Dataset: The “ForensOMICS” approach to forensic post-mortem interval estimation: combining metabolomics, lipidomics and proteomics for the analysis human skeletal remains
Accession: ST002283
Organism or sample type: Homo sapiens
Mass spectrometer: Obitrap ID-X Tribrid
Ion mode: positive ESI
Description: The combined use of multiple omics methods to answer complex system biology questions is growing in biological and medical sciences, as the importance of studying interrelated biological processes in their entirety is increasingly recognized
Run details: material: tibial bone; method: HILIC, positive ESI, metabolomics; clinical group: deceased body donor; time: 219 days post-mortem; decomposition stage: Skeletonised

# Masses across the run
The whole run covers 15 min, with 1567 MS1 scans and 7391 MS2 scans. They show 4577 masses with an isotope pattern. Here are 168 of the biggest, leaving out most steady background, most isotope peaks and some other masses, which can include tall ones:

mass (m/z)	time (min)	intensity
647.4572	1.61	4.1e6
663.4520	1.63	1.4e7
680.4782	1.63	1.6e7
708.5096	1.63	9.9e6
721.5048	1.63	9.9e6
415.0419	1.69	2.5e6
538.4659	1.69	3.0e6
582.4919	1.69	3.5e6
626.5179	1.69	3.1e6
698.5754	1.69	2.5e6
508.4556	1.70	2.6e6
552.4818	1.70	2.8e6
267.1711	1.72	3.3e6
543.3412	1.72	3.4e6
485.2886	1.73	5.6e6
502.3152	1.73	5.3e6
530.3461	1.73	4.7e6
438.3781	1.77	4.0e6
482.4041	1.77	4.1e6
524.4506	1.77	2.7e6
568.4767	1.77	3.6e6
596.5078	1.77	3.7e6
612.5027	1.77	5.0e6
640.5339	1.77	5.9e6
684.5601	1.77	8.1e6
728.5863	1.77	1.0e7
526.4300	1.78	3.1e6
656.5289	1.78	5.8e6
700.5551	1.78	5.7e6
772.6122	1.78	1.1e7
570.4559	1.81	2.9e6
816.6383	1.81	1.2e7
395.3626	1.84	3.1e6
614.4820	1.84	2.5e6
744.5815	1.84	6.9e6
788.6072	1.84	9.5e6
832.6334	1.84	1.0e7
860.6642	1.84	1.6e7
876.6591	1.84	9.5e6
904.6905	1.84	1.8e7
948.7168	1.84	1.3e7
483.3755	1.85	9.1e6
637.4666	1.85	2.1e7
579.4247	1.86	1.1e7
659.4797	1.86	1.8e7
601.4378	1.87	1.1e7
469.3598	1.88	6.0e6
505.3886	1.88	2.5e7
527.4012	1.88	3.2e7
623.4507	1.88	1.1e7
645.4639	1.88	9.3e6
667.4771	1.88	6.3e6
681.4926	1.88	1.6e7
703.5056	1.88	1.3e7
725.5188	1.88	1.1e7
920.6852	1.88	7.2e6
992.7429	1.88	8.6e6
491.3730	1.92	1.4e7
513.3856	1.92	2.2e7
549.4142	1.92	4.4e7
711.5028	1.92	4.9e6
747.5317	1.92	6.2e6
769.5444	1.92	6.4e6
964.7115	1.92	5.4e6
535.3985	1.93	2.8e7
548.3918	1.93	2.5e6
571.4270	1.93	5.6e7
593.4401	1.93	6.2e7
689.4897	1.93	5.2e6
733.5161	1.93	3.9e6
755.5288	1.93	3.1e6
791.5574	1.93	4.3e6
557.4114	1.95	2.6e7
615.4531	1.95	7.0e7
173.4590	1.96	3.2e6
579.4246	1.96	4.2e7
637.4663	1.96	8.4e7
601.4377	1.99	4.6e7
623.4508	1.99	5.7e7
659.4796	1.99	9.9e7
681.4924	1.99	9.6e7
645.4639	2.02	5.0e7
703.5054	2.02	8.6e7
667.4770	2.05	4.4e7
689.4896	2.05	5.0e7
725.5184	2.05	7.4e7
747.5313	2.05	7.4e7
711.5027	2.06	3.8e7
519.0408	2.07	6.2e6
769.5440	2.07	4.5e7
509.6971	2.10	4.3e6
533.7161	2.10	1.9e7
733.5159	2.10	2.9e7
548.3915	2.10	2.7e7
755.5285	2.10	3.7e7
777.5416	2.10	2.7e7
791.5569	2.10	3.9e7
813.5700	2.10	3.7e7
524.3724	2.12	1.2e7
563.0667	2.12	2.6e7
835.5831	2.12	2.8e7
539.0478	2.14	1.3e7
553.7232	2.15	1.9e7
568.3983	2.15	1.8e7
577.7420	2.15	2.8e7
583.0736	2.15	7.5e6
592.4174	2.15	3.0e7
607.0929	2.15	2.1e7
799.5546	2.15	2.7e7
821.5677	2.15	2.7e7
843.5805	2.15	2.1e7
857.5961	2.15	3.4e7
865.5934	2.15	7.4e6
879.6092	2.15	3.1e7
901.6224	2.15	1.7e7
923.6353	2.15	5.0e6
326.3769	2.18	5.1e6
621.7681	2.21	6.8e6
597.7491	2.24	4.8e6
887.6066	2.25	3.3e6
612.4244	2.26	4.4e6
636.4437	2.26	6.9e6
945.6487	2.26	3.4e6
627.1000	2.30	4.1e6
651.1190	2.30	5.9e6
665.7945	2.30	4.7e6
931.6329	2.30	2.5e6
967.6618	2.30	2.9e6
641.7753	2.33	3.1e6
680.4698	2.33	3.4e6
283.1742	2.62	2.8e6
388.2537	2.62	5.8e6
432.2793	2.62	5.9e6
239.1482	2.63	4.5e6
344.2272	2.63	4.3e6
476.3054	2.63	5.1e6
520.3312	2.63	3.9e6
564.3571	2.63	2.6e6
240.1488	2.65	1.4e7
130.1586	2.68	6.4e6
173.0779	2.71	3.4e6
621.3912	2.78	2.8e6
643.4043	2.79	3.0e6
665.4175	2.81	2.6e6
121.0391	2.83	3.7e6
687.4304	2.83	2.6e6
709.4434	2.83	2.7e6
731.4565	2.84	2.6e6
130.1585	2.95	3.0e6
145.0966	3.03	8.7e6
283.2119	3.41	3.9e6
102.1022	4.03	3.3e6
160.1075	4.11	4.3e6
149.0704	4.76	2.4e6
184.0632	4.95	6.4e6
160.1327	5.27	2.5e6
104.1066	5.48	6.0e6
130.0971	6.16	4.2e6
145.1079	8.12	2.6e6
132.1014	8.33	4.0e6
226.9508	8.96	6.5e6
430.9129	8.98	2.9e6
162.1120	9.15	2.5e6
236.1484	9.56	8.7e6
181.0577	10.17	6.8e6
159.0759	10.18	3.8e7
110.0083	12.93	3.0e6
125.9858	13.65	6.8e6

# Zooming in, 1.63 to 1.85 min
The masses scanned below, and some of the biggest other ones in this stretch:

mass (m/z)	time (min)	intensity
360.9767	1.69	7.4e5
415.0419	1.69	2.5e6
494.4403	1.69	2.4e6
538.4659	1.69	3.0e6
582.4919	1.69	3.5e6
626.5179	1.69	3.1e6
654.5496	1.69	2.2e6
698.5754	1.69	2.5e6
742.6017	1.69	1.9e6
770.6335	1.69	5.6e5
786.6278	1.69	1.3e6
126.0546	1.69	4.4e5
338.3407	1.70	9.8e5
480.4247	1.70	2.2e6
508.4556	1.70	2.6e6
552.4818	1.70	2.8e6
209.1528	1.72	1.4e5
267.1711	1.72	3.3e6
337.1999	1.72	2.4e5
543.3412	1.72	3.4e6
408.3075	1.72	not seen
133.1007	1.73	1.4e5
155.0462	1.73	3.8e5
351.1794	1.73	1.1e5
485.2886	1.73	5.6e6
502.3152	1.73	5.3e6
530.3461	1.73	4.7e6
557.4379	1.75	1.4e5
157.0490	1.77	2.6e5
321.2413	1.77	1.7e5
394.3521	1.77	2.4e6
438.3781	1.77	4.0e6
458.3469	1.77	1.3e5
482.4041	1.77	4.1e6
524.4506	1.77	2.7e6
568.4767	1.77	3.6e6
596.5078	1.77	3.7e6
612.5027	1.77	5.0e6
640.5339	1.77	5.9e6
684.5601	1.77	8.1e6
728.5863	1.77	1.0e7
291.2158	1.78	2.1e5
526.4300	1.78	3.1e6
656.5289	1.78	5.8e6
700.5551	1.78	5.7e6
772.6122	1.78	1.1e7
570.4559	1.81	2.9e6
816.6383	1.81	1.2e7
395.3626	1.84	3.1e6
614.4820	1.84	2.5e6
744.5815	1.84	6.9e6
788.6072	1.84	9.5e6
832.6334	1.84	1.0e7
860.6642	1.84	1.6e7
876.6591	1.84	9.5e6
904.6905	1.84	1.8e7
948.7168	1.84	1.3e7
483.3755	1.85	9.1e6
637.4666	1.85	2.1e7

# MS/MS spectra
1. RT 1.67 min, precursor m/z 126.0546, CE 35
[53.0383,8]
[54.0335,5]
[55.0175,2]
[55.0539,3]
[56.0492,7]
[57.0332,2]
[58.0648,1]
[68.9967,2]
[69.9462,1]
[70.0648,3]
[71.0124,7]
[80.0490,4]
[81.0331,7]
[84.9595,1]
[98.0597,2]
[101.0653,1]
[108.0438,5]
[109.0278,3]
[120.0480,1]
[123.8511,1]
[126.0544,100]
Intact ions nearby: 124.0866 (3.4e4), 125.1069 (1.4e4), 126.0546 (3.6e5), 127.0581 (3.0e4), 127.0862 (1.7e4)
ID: C6H8NO2+; most likely C6H7NO2 as [M+H]+. No structure assigned.
Assigned peaks: m/z 126.0544 C6H8NO2+ (precursor); m/z 109.0278 C6H5O2+ loss of NH3; m/z 108.0438 C6H6NO+ loss of H2O; m/z 98.0597 C5H8NO+ loss of CO; m/z 81.0331 C5H5O+ loss of CH3NO; m/z 80.0490 C5H6N+ loss of CH2O2; m/z 71.0124 C3H3O2+ loss of C3H5N; m/z 70.0648 C4H8N+ loss of C2O2; m/z 68.9967 C3HO2+ loss of C3H7N; m/z 57.0332 C3H5O+ loss of C3H3NO; m/z 56.0492 C3H6N+ loss of C3H2O2; m/z 55.0539 C4H7+ loss of C2HNO2; m/z 55.0175 C3H3O+ loss of C3H5NO; m/z 54.0335 C3H4N+ loss of C3H4O2; m/z 53.0383 C4H5+ loss of C2H3NO2
Structure candidates for C6H7NO2 [M+H]+, most likely first: 2-methyl-4H-1,4-oxazepin-5-one, CC1=CNC(=O)C=CO1 0.06; Cc1occc(=O)c1N (in silico) 0.04; Cc1c(N)occc1=O (in silico) 0.03; not listed 0.87

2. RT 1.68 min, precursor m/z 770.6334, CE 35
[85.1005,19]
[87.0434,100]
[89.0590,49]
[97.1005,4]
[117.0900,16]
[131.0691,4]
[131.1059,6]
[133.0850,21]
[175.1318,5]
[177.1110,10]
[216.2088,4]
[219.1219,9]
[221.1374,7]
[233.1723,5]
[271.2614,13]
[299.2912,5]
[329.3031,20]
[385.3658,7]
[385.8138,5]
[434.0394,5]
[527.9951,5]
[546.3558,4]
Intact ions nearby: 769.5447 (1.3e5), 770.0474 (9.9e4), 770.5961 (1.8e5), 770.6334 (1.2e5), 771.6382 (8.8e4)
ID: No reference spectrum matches. No confident formula. The spectrum may be mixed.

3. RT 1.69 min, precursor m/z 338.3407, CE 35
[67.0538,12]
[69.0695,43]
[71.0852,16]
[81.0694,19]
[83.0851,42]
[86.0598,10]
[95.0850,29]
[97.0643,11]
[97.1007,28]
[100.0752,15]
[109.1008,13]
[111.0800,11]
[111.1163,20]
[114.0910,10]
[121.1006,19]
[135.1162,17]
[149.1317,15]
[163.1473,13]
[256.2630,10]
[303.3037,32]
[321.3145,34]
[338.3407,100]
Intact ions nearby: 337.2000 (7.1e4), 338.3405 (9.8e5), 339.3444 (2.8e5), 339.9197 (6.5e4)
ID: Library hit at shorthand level: FA 22:1 amide | C22H43NO | [M+H]+. The chain is known only by its carbons and double bonds. Compound class: fatty acid amide.
Assigned peaks: m/z 338.3407 C22H44NO+ (precursor); m/z 321.3145 C22H41O+ loss of NH3; m/z 303.3037 C22H39+ loss of H2O + NH3; m/z 163.1473 C12H19+; m/z 149.1317 C11H17+; m/z 135.1162 C10H15+; m/z 121.1006 C9H13+; m/z 114.0910 C6H12NO+; m/z 111.1163 C8H15+; m/z 111.0800 C7H11O+; m/z 109.1008 C8H13+; m/z 100.0752 C5H10NO+; m/z 97.1007 C7H13+; m/z 97.0643 C6H9O+; m/z 95.0850 C7H11+; m/z 86.0598 C4H8NO+; m/z 83.0851 C6H11+; m/z 81.0694 C6H9+; m/z 71.0852 C5H11+; m/z 69.0695 C5H9+; m/z 67.0538 C5H7+

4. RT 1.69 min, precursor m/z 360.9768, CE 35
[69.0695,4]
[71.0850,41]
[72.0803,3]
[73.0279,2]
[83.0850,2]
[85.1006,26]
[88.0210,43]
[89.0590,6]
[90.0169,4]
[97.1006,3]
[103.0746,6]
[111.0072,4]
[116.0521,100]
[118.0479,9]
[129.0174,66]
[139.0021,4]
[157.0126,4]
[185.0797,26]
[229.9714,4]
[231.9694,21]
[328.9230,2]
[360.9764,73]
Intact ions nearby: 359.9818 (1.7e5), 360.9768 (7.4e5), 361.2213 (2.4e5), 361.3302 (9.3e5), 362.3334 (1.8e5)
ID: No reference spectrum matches. No confident formula. The spectrum may be mixed.

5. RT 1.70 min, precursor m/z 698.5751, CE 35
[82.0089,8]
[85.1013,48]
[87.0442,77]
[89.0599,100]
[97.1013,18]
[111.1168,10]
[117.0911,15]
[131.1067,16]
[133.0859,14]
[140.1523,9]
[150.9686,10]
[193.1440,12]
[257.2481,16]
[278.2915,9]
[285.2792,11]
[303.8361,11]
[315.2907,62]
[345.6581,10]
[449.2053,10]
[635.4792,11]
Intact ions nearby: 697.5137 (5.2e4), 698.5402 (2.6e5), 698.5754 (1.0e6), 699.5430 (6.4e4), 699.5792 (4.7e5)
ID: Best ion formula, uncertain: C37H80NO10+. Likely class: Organooxygen compounds.
Assigned peaks: m/z 315.2907 C22H37N+•; m/z 131.1067 C7H15O2+; m/z 117.0911 C6H13O2+; m/z 111.1168 C8H15+; m/z 97.1013 C7H13+; m/z 87.0442 C4H7O2+; m/z 85.1013 C6H13+

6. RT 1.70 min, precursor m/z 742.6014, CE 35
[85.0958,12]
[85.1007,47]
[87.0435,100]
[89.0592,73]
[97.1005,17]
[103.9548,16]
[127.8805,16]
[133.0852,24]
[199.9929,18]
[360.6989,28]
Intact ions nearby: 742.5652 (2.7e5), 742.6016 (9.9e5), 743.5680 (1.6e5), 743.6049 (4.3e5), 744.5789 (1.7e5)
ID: Best ion formula, uncertain: C39H84NO11+. This spectrum alone may not be enough to confirm it.
Assigned peaks: m/z 97.1005 C7H13+; m/z 87.0435 C4H7O2+; m/z 85.1007 C6H13+

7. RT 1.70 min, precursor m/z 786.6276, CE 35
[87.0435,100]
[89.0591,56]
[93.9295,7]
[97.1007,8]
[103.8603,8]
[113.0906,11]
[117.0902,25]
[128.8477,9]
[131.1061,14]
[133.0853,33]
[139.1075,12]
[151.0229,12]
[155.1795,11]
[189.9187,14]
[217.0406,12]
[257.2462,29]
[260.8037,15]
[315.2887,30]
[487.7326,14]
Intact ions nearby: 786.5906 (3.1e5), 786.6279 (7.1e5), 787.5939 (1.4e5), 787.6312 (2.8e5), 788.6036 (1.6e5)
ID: Best ion formula, uncertain: C41H88NO12+.
Assigned peaks: m/z 315.2887 C19H39O3+; m/z 257.2462 C16H33O2+; m/z 155.1795 C11H23+; m/z 151.0229 C4H7O6+; m/z 131.1061 C7H15O2+; m/z 117.0902 C6H13O2+; m/z 97.1007 C7H13+; m/z 87.0435 C4H7O2+

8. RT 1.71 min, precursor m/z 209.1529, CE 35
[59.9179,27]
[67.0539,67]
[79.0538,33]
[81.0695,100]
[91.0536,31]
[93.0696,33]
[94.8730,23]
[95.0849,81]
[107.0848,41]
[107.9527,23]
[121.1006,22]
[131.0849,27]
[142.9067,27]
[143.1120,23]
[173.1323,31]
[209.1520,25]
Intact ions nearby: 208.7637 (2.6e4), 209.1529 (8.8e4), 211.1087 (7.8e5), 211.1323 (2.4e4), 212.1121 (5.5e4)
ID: The ion is C13H21O2+.
Assigned peaks: m/z 209.1520 C13H21O2+ (precursor); m/z 173.1323 C13H17+ loss of 2 H2O; m/z 131.0849 C10H11+; m/z 121.1006 C9H13+ loss of C4H8O2; m/z 107.0848 C8H11+ loss of C5H10O2; m/z 95.0849 C7H11+ loss of C6H10O2; m/z 93.0696 C7H9+ loss of C6H12O2; m/z 91.0536 C7H7+ loss of C6H14O2; m/z 81.0695 C6H9+ loss of C7H12O2; m/z 79.0538 C6H7+ loss of C7H14O2; m/z 67.0539 C5H7+ loss of C8H14O2

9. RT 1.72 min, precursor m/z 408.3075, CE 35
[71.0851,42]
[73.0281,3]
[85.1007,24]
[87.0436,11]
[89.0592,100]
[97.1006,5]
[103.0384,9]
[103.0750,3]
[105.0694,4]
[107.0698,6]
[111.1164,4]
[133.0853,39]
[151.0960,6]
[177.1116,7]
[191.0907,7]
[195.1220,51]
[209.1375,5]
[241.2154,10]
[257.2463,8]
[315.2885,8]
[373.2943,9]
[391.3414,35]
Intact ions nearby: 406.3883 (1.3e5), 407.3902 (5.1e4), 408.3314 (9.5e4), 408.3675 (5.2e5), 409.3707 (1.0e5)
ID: Best formula C22H43NO4 as [M+Na]+; not identified further.
Assigned peaks: m/z 315.2885 C19H39O3+ loss of C3H4NNaO; m/z 257.2463 C16H33O2+ loss of C6H10NNaO2; m/z 241.2154 C15H29O2+ loss of C7H14NNaO2; m/z 151.0960 C6H15O4+; m/z 107.0698 C4H11O3+; m/z 105.0694 C8H9+; m/z 103.0384 C4H7O3+; m/z 97.1006 C7H13+; m/z 87.0436 C4H7O2+; m/z 85.1007 C6H13+; m/z 71.0851 C5H11+

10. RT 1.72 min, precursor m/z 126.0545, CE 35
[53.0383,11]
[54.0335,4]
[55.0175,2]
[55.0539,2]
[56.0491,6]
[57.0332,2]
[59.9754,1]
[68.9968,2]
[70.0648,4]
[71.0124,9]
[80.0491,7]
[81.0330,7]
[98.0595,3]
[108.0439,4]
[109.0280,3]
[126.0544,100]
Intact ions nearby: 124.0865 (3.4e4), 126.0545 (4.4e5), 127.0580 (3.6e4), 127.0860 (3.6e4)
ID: C6H8NO2+; most likely C6H7NO2 as [M+H]+. No structure assigned.
Assigned peaks: m/z 126.0544 C6H8NO2+ (precursor); m/z 109.0280 C6H5O2+ loss of NH3; m/z 108.0439 C6H6NO+ loss of H2O; m/z 98.0595 C5H8NO+ loss of CO; m/z 81.0330 C5H5O+ loss of CH3NO; m/z 80.0491 C5H6N+ loss of CH2O2; m/z 71.0124 C3H3O2+ loss of C3H5N; m/z 70.0648 C4H8N+ loss of C2O2; m/z 68.9968 C3HO2+ loss of C3H7N; m/z 57.0332 C3H5O+ loss of C3H3NO; m/z 56.0491 C3H6N+ loss of C3H2O2; m/z 55.0539 C4H7+ loss of C2HNO2; m/z 55.0175 C3H3O+ loss of C3H5NO; m/z 54.0335 C3H4N+ loss of C3H4O2; m/z 53.0383 C4H5+ loss of C2H3NO2
Structure candidates for C6H7NO2 [M+H]+, most likely first: 2-methyl-4H-1,4-oxazepin-5-one, CC1=CNC(=O)C=CO1 0.06; Cc1occc(=O)c1N (in silico) 0.04; Cc1c(N)occc1=O (in silico) 0.03; not listed 0.87

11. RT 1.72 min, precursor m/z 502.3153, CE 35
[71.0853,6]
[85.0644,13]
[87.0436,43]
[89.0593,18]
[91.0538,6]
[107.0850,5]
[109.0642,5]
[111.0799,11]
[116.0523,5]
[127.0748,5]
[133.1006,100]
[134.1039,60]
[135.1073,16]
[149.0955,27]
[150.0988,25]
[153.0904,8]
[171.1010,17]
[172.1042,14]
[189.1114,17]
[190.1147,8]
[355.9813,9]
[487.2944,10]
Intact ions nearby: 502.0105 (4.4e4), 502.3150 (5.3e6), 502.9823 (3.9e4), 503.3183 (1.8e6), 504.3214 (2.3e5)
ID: Likely CCCc1ccc(C2OC(C(O)CO)C3OC(c4ccc(CCC)cc4)OC(CCC)C3O2)cc1 (C29H40O6, [M+NH4]+).
Assigned peaks: m/z 189.1114 C9H17O4+; m/z 171.1010 C9H15O3+; m/z 153.0904 C9H13O2+; m/z 149.0955 C10H13O+; m/z 133.1006 C10H13+; m/z 127.0748 C7H11O2+; m/z 111.0799 C7H11O+; m/z 109.0642 C7H9O+; m/z 107.0850 C8H11+; m/z 91.0538 C7H7+ benzyl/tropylium; m/z 87.0436 C4H7O2+; m/z 85.0644 C5H9O+; m/z 71.0853 C5H11+
Structure candidates for C29H40O6 [M+NH4]+, most likely first: CCCc1ccc(C2OC(C(O)CO)C3OC(c4ccc(CCC)cc4)OC(CCC)C3O2)cc1 0.74; not listed 0.26

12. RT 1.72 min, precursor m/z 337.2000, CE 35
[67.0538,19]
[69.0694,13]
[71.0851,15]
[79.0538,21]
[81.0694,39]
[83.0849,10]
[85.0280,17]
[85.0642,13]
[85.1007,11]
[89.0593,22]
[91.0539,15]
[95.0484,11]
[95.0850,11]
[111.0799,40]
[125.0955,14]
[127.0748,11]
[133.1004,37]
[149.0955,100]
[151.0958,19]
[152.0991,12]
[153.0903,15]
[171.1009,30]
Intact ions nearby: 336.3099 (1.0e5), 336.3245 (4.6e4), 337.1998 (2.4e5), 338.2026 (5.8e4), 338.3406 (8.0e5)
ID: The ion is C19H29O5+.
Assigned peaks: m/z 171.1009 C9H15O3+ loss of C10H14O2; m/z 153.0903 C9H13O2+ loss of C10H16O3; m/z 151.0958 C6H15O4+ loss of C13H14O; m/z 149.0955 C10H13O+ loss of C9H16O4; m/z 133.1004 C10H13+; m/z 127.0748 C7H11O2+; m/z 125.0955 C8H13O+; m/z 111.0799 C7H11O+; m/z 95.0850 C7H11+; m/z 95.0484 C6H7O+; m/z 91.0539 C7H7+; m/z 85.1007 C6H13+; m/z 85.0642 C5H9O+; m/z 85.0280 C4H5O2+; m/z 83.0849 C6H11+; m/z 81.0694 C6H9+; m/z 79.0538 C6H7+; m/z 71.0851 C5H11+; m/z 69.0694 C5H9+; m/z 67.0538 C5H7+

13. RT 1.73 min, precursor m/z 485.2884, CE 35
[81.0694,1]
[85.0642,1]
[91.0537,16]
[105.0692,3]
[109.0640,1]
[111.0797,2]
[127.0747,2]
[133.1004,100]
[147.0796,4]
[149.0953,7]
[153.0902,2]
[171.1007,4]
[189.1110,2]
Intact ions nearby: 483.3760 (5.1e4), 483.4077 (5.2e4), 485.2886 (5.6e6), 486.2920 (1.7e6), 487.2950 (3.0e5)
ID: Appears at about the same time as scan 11, and the two masses fit one molecule, C29H40O6, as [M+NH4]+ there and [M+H]+ here. [M+H]+ of C29H40O6; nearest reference CCCc1ccc(C2OC(C(O)CO)C3OC(c4ccc(CCC)cc4)OC(CCC)C3O2)cc1, or a close isomer. Compound class: Benzenoids / Benzene and substituted derivatives.
Assigned peaks: m/z 153.0902 C9H13O2+; m/z 149.0953 C10H13O+; m/z 147.0796 C10H11O+; m/z 133.1004 C10H13+; m/z 111.0797 C7H11O+; m/z 105.0692 C8H9+; m/z 91.0537 C7H7+

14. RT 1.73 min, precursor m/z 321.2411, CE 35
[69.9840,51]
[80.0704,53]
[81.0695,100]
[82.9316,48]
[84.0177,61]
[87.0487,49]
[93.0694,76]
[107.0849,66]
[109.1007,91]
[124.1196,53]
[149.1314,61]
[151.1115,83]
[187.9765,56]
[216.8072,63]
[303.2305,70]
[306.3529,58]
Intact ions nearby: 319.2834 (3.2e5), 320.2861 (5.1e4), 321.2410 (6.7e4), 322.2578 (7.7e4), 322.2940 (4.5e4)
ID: The ion is C20H33O3+.
Assigned peaks: m/z 303.2305 C20H31O2+ loss of H2O; m/z 151.1115 C10H15O+ loss of C10H18O2; m/z 149.1314 C11H17+ loss of C9H16O3; m/z 109.1007 C8H13+; m/z 107.0849 C8H11+; m/z 93.0694 C7H9+; m/z 81.0695 C6H9+

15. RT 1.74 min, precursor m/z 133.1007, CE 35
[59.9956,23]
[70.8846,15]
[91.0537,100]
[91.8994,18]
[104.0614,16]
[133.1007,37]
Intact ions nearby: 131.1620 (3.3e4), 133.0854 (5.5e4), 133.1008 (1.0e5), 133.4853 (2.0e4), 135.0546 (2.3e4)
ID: Elutes with scan 11, whose fragments include this mass, so it may be a piece broken off in the ion source. From this scan alone: The ion is C10H13+.
Assigned peaks: m/z 133.1007 C10H13+ (precursor); m/z 104.0614 C8H8+•; m/z 91.0537 C7H7+ loss of C3H6

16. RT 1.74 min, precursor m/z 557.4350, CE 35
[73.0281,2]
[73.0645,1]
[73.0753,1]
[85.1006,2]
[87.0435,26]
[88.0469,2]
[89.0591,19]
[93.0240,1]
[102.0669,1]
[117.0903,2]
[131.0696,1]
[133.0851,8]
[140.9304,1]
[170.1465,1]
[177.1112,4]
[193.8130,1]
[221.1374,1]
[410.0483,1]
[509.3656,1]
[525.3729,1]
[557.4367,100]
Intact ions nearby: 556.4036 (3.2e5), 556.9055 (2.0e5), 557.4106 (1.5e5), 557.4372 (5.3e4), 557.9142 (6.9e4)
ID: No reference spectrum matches. No confident formula. The spectrum may be mixed.

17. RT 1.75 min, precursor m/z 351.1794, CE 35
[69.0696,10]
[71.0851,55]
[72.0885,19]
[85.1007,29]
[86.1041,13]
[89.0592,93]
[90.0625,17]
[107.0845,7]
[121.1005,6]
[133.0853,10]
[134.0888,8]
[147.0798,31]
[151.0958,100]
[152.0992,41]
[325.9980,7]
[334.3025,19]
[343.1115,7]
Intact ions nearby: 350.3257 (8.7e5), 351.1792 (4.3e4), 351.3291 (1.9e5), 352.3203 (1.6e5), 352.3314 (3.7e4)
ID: Best ion formula, uncertain: C19H27O6+. This spectrum alone may not be enough to confirm it. The spectrum may be mixed.
Assigned peaks: m/z 151.0958 C6H15O4+; m/z 147.0798 C10H11O+; m/z 133.0853 C6H13O3+; m/z 121.1005 C9H13+; m/z 107.0845 C8H11+; m/z 89.0592 C4H9O2+; m/z 85.1007 C6H13+; m/z 71.0851 C5H11+; m/z 69.0696 C5H9+

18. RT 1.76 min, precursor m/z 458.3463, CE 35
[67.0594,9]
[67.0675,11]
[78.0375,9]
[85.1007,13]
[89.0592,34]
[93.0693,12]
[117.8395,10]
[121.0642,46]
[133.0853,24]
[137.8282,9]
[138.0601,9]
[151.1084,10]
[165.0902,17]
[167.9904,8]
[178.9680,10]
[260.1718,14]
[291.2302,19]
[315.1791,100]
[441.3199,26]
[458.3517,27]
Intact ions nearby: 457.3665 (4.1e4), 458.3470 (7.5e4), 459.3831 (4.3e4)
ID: C25H48NO6+; most likely C25H44O6 as [M+NH4]+. No structure assigned. Likely class: Benzene and substituted derivatives.
Assigned peaks: m/z 441.3199 C25H45O6+ loss of NH3; m/z 315.1791 C16H27O6+ loss of C9H21N; m/z 165.0902 C10H13O2+; m/z 121.0642 C8H9O+; m/z 93.0693 C7H9+; m/z 85.1007 C6H13+
Structure candidates for C25H44O6 [M+NH4]+, most likely first: CCCCCCC(C)(C)c1ccc(OCCOCCOCCOCCOCCO)cc1 0.28; CCCCCCCCCc1ccc(OCCOCCOCCOCCOCCO)cc1 0.14; not listed 0.58

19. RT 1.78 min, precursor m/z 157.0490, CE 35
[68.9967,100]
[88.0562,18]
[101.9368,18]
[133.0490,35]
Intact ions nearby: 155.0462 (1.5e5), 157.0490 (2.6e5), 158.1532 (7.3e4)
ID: C7H9O4+; most likely C7H8O4 as [M+H]+. No structure assigned.
Assigned peaks: m/z 68.9967 C3HO2+ loss of C4H8O2
Structure candidates for C7H8O4 [M+H]+, most likely first: 4,6-dimethoxypyran-2-one, COc1cc(OC)oc(=O)c1 0.06; bis(ethenyl) propanedioate, C=COC(=O)CC(=O)OC=C 0.03; COc1cc(=O)cc(CO)o1 (in silico) 0.03; not listed 0.88

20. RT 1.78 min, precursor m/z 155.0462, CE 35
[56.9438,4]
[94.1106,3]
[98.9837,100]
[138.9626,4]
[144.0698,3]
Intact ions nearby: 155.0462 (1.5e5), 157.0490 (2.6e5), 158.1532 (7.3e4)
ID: C4H12O4P+; most likely C4H11O4P as [M+H]+. No structure assigned.
Assigned peaks: m/z 98.9837 H4O4P+ loss of C4H8
Structure candidates for C4H11O4P [M+H]+, most likely first: Diethyl hydrogen phosphate, CCOP(=O)(O)OCC 0.37; butyl dihydrogen phosphate, CCCCOP(=O)(O)O 0.05; butan-2-yl dihydrogen phosphate, CCC(C)OP(=O)(O)O 0.04; not listed 0.54

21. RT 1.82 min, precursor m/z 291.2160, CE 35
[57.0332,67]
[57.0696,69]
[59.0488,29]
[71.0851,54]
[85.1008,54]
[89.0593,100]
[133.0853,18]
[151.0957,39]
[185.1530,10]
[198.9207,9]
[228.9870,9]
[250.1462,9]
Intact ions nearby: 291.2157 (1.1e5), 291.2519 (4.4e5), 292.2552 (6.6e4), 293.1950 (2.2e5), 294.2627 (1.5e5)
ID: C15H31O5+; most likely C15H30O5 as [M+H]+. No structure assigned. The spectrum may be mixed.
Assigned peaks: m/z 185.1530 C11H21O2+ loss of C4H10O3; m/z 151.0957 C6H15O4+ loss of C9H16O; m/z 133.0853 C6H13O3+ loss of C9H18O2; m/z 89.0593 C4H9O2+; m/z 85.1008 C6H13+; m/z 71.0851 C5H11+; m/z 59.0488 C3H7O+; m/z 57.0696 C4H9+; m/z 57.0332 C3H5O+

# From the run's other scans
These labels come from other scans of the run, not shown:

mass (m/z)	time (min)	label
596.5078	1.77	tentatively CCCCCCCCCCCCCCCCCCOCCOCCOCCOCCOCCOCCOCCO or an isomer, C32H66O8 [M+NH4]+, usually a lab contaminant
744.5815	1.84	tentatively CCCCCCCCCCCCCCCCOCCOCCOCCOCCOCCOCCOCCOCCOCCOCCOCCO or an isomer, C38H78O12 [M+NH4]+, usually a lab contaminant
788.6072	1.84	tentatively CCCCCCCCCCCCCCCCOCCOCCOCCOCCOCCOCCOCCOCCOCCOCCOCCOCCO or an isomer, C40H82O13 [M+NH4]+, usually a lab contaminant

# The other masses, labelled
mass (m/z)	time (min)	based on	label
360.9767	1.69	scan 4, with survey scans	probably an isotope peak of 358.9792
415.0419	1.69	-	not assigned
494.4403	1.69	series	probably a PEG-type polymer or detergent, one of a series 44.026 Da apart in neutral mass
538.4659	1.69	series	probably a PEG-type polymer or detergent, one of a series 44.026 Da apart in neutral mass
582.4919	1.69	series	probably a PEG-type polymer or detergent, one of a series 44.026 Da apart in neutral mass
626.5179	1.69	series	probably a PEG-type polymer or detergent, one of a series 44.026 Da apart in neutral mass
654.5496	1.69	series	probably a PEG-type polymer or detergent, one of a series 44.026 Da apart in neutral mass
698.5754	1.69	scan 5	tentatively C37H80NO10+, in a PEG-type series, so probably a contaminant
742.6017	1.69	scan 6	tentatively C39H84NO11+, in a PEG-type series, so probably a contaminant
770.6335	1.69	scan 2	not assigned
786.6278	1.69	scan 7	tentatively C41H88NO12+, in a PEG-type series, so probably a contaminant
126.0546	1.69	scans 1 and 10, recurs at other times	probably C6H7NO2 [M+H]+ (perhaps background, or a peak's tail)
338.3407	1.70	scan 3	putatively FA 22:1 amide, C22H43NO [M+H]+, usually a lab contaminant
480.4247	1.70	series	probably a PEG-type polymer or detergent, one of a series 44.026 Da apart in neutral mass
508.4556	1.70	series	probably a PEG-type polymer or detergent, one of a series 44.026 Da apart in neutral mass
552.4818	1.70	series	probably a PEG-type polymer or detergent, one of a series 44.026 Da apart in neutral mass
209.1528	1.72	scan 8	C13H21O2+
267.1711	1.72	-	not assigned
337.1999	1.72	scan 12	C19H29O5+
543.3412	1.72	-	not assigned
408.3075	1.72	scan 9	probably C22H43NO4 [M+Na]+ (not in the survey scan, so doubtful)
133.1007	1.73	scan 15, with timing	C10H13+, probably an in-source fragment of the molecule that gives 502.3152 (C29H40O6)
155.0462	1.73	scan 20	probably C4H11O4P [M+H]+
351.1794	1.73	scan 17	tentatively C19H27O6+ (the spectrum may be mixed)
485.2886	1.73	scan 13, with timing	probably [M+H]+ of the molecule that gives 502.3152 (C29H40O6)
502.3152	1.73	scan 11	likely CCCc1ccc(C2OC(C(O)CO)C3OC(c4ccc(CCC)cc4)OC(CCC)C3O2)cc1, C29H40O6 [M+NH4]+
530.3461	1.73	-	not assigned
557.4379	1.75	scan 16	not assigned
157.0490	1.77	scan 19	probably C7H8O4 [M+H]+
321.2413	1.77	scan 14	C20H33O3+
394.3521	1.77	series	probably a PEG-type polymer or detergent, one of a series 44.026 Da apart in neutral mass
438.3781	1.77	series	probably a PEG-type polymer or detergent, one of a series 44.026 Da apart in neutral mass
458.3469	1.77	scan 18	probably C25H44O6 [M+NH4]+, in a PEG-type series, so probably a contaminant
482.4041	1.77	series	probably a PEG-type polymer or detergent, one of a series 44.026 Da apart in neutral mass
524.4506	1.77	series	probably a PEG-type polymer or detergent, one of a series 44.026 Da apart in neutral mass
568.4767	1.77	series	probably a PEG-type polymer or detergent, one of a series 44.026 Da apart in neutral mass
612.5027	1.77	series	probably a PEG-type polymer or detergent, one of a series 44.026 Da apart in neutral mass
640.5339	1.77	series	probably a PEG-type polymer or detergent, one of a series 44.026 Da apart in neutral mass
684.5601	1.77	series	probably a PEG-type polymer or detergent, one of a series 44.026 Da apart in neutral mass
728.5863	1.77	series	probably a PEG-type polymer or detergent, one of a series 44.026 Da apart in neutral mass
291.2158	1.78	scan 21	probably C15H30O5 [M+H]+ (the spectrum may be mixed)
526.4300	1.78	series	probably a PEG-type polymer or detergent, one of a series 44.026 Da apart in neutral mass
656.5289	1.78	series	probably a PEG-type polymer or detergent, one of a series 44.026 Da apart in neutral mass
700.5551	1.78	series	probably a PEG-type polymer or detergent, one of a series 44.026 Da apart in neutral mass
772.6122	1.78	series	probably a PEG-type polymer or detergent, one of a series 44.026 Da apart in neutral mass
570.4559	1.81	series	probably a PEG-type polymer or detergent, one of a series 44.026 Da apart in neutral mass
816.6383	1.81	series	probably a PEG-type polymer or detergent, one of a series 44.026 Da apart in neutral mass
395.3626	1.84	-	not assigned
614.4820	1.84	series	probably a PEG-type polymer or detergent, one of a series 44.026 Da apart in neutral mass
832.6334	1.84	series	probably a PEG-type polymer or detergent, one of a series 44.026 Da apart in neutral mass
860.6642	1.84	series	probably a PEG-type polymer or detergent, one of a series 44.026 Da apart in neutral mass
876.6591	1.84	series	probably a PEG-type polymer or detergent, one of a series 44.026 Da apart in neutral mass
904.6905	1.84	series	probably a PEG-type polymer or detergent, one of a series 44.026 Da apart in neutral mass
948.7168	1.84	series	probably a PEG-type polymer or detergent, one of a series 44.026 Da apart in neutral mass
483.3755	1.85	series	probably a PEG-type polymer or detergent, one of a series 44.026 Da apart in neutral mass
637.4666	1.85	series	probably a PEG-type polymer or detergent, one of a series 44.026 Da apart in neutral mass

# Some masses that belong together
- At 1.73 min, 3 masses probably come from one molecule, likely CCCc1ccc(C2OC(C(O)CO)C3OC(c4ccc(CCC)cc4)OC(CCC)C3O2)cc1 (C29H40O6): 502.3152 [M+NH4]+, 485.2886 [M+H]+ and 133.1007 fragment.